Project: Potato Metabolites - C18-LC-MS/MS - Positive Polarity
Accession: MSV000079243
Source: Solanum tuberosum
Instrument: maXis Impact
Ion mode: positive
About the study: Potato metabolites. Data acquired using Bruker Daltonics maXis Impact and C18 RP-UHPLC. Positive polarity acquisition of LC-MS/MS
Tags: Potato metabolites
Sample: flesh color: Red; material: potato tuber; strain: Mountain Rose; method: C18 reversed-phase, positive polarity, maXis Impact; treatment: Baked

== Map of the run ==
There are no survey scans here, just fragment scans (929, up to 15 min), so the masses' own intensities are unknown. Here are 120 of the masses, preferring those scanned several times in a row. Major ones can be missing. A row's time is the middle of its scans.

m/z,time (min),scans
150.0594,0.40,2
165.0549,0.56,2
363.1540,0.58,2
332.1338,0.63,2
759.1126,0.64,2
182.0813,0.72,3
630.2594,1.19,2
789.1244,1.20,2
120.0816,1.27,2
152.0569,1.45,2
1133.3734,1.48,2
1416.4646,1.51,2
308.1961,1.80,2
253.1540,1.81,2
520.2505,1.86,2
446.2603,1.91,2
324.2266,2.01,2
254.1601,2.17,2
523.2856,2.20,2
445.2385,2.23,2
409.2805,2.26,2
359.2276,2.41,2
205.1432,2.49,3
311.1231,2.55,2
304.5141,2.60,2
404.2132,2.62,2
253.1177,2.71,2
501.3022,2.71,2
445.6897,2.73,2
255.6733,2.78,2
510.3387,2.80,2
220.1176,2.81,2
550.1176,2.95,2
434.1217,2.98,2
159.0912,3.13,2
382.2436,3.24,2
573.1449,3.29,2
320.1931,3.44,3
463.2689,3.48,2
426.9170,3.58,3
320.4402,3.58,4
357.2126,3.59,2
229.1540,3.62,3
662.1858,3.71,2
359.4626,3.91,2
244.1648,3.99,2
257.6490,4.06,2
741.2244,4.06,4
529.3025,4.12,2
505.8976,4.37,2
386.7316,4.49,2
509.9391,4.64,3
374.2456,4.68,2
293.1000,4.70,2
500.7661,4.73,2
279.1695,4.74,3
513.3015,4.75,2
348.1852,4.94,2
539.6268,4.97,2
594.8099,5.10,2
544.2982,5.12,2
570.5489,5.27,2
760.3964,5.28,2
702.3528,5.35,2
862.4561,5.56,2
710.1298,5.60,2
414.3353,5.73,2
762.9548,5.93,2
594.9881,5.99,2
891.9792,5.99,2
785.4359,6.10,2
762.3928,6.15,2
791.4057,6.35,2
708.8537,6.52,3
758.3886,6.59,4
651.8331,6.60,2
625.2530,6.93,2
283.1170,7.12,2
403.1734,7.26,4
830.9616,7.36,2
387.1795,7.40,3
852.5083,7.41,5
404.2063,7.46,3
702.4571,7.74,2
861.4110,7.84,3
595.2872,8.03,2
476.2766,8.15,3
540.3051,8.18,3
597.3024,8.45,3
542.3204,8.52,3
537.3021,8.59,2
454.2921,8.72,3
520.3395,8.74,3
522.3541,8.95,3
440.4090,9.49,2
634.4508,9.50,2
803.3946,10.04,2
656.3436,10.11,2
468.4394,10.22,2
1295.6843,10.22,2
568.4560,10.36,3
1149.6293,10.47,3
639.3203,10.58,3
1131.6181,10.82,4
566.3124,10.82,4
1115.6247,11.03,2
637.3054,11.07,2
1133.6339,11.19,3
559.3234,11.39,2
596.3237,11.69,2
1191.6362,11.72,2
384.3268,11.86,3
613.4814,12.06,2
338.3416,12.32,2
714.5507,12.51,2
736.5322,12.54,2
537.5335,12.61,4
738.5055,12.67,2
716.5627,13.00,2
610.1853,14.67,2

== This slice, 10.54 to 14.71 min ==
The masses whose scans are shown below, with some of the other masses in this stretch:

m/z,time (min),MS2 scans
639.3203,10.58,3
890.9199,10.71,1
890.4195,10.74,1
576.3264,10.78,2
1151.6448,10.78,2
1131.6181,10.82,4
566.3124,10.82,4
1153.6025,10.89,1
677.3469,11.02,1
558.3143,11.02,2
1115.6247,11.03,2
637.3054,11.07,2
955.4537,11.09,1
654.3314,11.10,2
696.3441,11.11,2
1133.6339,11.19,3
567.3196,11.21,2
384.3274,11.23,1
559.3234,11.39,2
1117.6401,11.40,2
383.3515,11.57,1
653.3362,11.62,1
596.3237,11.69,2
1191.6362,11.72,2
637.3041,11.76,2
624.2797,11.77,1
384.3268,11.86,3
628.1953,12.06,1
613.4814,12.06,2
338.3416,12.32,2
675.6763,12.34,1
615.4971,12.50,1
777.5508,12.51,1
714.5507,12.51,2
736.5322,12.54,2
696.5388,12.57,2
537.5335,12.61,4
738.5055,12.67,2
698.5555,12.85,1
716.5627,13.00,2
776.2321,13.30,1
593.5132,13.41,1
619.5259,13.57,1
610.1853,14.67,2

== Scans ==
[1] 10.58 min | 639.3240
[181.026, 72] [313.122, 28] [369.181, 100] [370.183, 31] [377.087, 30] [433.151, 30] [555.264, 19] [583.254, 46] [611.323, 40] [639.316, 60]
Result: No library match. Formula: undetermined.

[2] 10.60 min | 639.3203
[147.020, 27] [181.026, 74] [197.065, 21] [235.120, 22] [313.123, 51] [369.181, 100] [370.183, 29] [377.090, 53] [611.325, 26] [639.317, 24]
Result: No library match. Formula: undetermined. Neutral losses: CO to 611.325.

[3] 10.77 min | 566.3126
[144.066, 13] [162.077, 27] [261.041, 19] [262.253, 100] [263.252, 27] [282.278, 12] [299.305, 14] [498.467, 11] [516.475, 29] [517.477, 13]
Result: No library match. Formula: undetermined.

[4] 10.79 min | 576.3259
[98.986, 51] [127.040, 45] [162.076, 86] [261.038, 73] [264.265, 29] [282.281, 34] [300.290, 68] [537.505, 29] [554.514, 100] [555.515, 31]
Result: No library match. Formula: undetermined.

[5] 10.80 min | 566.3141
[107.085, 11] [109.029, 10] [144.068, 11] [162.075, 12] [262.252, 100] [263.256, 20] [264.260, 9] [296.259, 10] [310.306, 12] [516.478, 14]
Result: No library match. Formula: undetermined.

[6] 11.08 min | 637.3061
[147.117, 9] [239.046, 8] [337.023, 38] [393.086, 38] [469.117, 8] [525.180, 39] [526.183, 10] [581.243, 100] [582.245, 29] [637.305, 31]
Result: Ion formula probably C23H46N6NaO13+. A better scan would help confirm this. Estimated probability 0.51.
Annotated peaks:
637.305: C23H46N6NaO13+ precursor
581.243: C19H38N6NaO13+ loss of C4H8
525.180: C15H30N6NaO13+
469.117: C11H22N6NaO13+
147.117: C11H15+

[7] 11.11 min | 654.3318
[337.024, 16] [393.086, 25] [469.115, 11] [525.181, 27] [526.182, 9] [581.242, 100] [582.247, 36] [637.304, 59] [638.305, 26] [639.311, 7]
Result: Ion formula probably C33H54NO8P2+. The call may need more than this one scan. Estimated probability 0.61.
Annotated peaks:
637.304: C33H51O8P2+ loss of NH3
581.242: C29H43O8P2+ loss of C4H11N
525.181: C25H35O8P2+
469.115: C21H27O8P2+
393.086: C15H23O8P2+

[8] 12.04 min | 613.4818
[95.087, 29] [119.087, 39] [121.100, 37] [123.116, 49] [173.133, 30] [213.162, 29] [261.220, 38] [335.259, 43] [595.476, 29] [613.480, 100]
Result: Ion C39H65O5+, likely [M+H]+ of C39H64O5; structure open. Estimated probability 0.85. Likely class: Glycerolipids.
Annotated peaks:
613.480: C39H65O5+ precursor
595.476: C39H63O4+ loss of H2O
335.259: C21H35O3+
261.220: C18H29O+
213.162: C16H21+
173.133: C13H17+
123.116: C9H15+
121.100: C9H13+
119.087: C9H11+

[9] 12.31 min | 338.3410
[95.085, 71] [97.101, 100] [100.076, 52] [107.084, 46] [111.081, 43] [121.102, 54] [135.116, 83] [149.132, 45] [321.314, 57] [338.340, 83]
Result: Ion formula C22H44NO+; adduct and structure open. Estimated probability 1.00.
Annotated peaks:
338.340: C22H44NO+ precursor
321.314: C22H41O+ loss of NH3
149.132: C11H17+
135.116: C10H15+
121.102: C9H13+
111.081: C7H11O+
107.084: C8H11+
100.076: C5H10NO+
97.101: C7H13+
95.085: C7H11+

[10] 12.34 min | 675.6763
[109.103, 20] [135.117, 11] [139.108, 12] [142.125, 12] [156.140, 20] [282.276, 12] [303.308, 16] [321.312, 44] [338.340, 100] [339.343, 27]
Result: Tentatively the lipid FA 22:1 amide (C22H43NO, [2M+H]+). Another ion of the same compound would help confirm this. Estimated probability 0.84.
Annotated peaks:
338.340: C22H44NO+
321.312: C22H41O+
156.140: C9H18NO+
135.117: C10H15+

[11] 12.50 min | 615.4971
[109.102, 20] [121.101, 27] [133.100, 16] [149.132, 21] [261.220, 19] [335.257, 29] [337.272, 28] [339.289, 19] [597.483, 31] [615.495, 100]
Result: Ion C39H67O5+, likely [M+H]+ of C39H66O5; structure open. Estimated probability 0.94.
Annotated peaks:
615.495: C39H67O5+ precursor
597.483: C39H65O4+ loss of H2O
339.289: C21H39O3+
337.272: C21H37O3+
335.257: C21H35O3+
261.220: C18H29O+
149.132: C11H17+
121.101: C9H13+
109.102: C8H13+

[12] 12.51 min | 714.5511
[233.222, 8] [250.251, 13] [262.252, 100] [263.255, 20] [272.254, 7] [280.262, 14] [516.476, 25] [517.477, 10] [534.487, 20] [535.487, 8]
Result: Tentatively the lipid HexCer 34:2;O3 (C40H75NO9, [M+H]+). Estimated probability 0.52.
Annotated peaks:
535.487: C38H63O+
534.487: C34H64NO3+
516.476: C34H62NO2+
280.262: C18H34NO+
262.252: C18H32N+
250.251: C17H32N+

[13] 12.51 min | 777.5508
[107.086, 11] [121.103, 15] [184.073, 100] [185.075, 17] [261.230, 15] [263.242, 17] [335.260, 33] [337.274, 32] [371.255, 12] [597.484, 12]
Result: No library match. Formula: undetermined. Neutral losses: C6H12O6 to 597.484. By mass alone: 107.086 C8H11+.

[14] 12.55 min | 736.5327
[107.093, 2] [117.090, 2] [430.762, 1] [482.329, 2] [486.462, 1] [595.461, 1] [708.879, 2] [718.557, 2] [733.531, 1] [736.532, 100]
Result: Elutes with scan 12, and together they fit one molecule, C40H75NO9, as [M+H]+ there and [M+Na]+ here. That would make the ion C40H75NNaO9+.

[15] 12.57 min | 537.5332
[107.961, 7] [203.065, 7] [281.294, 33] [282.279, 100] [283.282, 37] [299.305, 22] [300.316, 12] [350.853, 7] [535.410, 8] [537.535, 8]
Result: Ion C34H69N2O2+, likely [M+H]+ of C34H68N2O2; structure open. A better scan would help confirm this. Estimated probability 0.73.
Annotated peaks:
537.535: C34H69N2O2+ precursor
299.305: C18H39N2O+
282.279: C18H36NO+
281.294: C18H37N2+
Possible structures for C34H68N2O2 [M+H]+ (probability):
N-[2-(hexadecanoylamino)ethyl]hexadecanamide, CCCCCCCCCCCCCCCC(=O)NCCNC(=O)CCCCCCCCCCCCCCC, p=0.23
2-hexyl-N-[2-(2-hexyldecanoylamino)ethyl]decanamide, CCCCCCCCC(CCCCCC)C(=O)NCCNC(=O)C(CCCCCC)CCCCCCCC, p=0.05
not listed, p=0.72

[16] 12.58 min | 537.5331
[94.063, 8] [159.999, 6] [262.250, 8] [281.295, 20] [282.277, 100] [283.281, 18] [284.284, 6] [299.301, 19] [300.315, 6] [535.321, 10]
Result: Ion C34H69N2O2+, likely [M+H]+ of C34H68N2O2; structure open. A better scan would help confirm this. Estimated probability 0.74.
Annotated peaks:
282.277: C18H36NO+
281.295: C18H37N2+
262.250: C18H32N+
Possible structures for C34H68N2O2 [M+H]+ (probability):
N-[2-(hexadecanoylamino)ethyl]hexadecanamide, CCCCCCCCCCCCCCCC(=O)NCCNC(=O)CCCCCCCCCCCCCCC, p=0.18
2-hexyl-N-[2-(2-hexyldecanoylamino)ethyl]decanamide, CCCCCCCCC(CCCCCC)C(=O)NCCNC(=O)C(CCCCCC)CCCCCCCC, p=0.03
not listed, p=0.79

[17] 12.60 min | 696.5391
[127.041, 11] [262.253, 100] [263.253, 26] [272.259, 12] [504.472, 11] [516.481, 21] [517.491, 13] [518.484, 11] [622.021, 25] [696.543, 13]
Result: Appears at about the same time as scan 12, and the two masses fit one molecule, C40H75NO9, as [M+H]+ there and [M+H-H2O]+ here. So this ion is probably C40H74NO8+.
Annotated peaks:
696.543: C40H74NO8+ precursor
516.481: C34H62NO2+
272.259: C16H34NO2+
262.253: C18H32N+

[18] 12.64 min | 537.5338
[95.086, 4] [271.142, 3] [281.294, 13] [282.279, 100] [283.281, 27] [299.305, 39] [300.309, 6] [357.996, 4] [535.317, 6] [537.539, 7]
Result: Ion C34H69N2O2+, likely [M+H]+ of C34H68N2O2; structure open. A better scan would help confirm this. Estimated probability 0.74.
Annotated peaks:
537.539: C34H69N2O2+ precursor
299.305: C18H39N2O+
282.279: C18H36NO+
281.294: C18H37N2+
Possible structures for C34H68N2O2 [M+H]+ (probability):
N-[2-(hexadecanoylamino)ethyl]hexadecanamide, CCCCCCCCCCCCCCCC(=O)NCCNC(=O)CCCCCCCCCCCCCCC, p=0.18
2-hexyl-N-[2-(2-hexyldecanoylamino)ethyl]decanamide, CCCCCCCCC(CCCCCC)C(=O)NCCNC(=O)C(CCCCCC)CCCCCCCC, p=0.03
not listed, p=0.79

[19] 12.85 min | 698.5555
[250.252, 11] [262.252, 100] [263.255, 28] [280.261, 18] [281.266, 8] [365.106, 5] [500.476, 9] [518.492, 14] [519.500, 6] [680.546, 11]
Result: Ion C40H76NO8+, likely [M+H]+ of C40H75NO8; structure open. Estimated probability 0.95. Likely class: Sphingolipids.
Annotated peaks:
680.546: C40H74NO7+ loss of H2O
518.492: C34H64NO2+
280.261: C18H34NO+
262.252: C18H32N+
250.252: C17H32N+

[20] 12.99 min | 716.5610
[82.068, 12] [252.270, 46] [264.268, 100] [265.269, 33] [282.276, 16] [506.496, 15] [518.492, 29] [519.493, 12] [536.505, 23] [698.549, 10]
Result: Tentatively the lipid HexCer 34:1;O3 (C40H77NO9, [M+H]+). Estimated probability 0.68.
Annotated peaks:
536.505: C34H66NO3+
519.493: C38H63+
518.492: C34H64NO2+
506.496: C33H64NO2+
264.268: C18H34N+
252.270: C17H34N+

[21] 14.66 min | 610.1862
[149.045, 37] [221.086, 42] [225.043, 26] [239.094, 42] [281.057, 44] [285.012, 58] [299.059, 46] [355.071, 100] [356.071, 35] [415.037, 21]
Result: Reads as siloxane background ion. A better scan would help confirm this. Estimated probability 0.93.

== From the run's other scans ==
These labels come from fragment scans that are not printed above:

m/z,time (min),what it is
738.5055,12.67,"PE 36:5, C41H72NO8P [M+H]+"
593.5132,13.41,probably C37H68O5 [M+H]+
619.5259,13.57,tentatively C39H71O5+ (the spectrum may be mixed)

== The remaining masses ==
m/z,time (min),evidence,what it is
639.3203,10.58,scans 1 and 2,unassigned
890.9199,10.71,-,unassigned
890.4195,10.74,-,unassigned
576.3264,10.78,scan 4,unassigned
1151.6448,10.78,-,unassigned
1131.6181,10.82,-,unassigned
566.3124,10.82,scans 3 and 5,unassigned
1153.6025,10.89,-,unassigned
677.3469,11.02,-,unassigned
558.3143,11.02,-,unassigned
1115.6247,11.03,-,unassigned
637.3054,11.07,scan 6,tentatively C23H46N6NaO13+
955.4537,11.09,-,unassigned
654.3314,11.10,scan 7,tentatively C33H54NO8P2+
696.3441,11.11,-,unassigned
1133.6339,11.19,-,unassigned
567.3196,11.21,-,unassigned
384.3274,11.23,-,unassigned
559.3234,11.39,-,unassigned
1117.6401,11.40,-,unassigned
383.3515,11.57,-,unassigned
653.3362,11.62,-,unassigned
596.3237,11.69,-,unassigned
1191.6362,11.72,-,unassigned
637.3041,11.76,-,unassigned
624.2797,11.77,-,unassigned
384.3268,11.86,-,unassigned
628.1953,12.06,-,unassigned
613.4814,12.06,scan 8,probably C39H64O5 [M+H]+
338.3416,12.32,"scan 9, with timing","probably [M+H]+ of the molecule that gives 675.6763 (tentatively FA 22:1 amide), usually a lab contaminant"
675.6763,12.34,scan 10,"tentatively FA 22:1 amide, C22H43NO [2M+H]+, usually a lab contaminant"
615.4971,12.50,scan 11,probably C39H66O5 [M+H]+
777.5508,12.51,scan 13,unassigned
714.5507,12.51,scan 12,"tentatively HexCer 34:2;O3, C40H75NO9 [M+H]+"
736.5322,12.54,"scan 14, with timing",probably [M+Na]+ of the molecule that gives 714.5507 (tentatively HexCer 34:2;O3)
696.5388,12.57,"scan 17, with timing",probably [M+H-H2O]+ of the molecule that gives 714.5507 (tentatively HexCer 34:2;O3)
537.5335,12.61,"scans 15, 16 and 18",probably C34H68N2O2 [M+H]+
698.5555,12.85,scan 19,probably C40H75NO8 [M+H]+
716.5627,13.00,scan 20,"tentatively HexCer 34:1;O3, C40H77NO9 [M+H]+"
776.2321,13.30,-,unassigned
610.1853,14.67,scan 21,probably a siloxane background ion

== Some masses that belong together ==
- At 12.34 min, 2 masses probably come from one molecule, tentatively FA 22:1 amide (C22H43NO), usually a lab contaminant: 675.6763 [2M+H]+ and 338.3416 [M+H]+.
- At 12.51 min, 3 masses probably come from one molecule, tentatively HexCer 34:2;O3 (C40H75NO9): 714.5507 [M+H]+, 736.5322 [M+Na]+ and 696.5388 [M+H-H2O]+.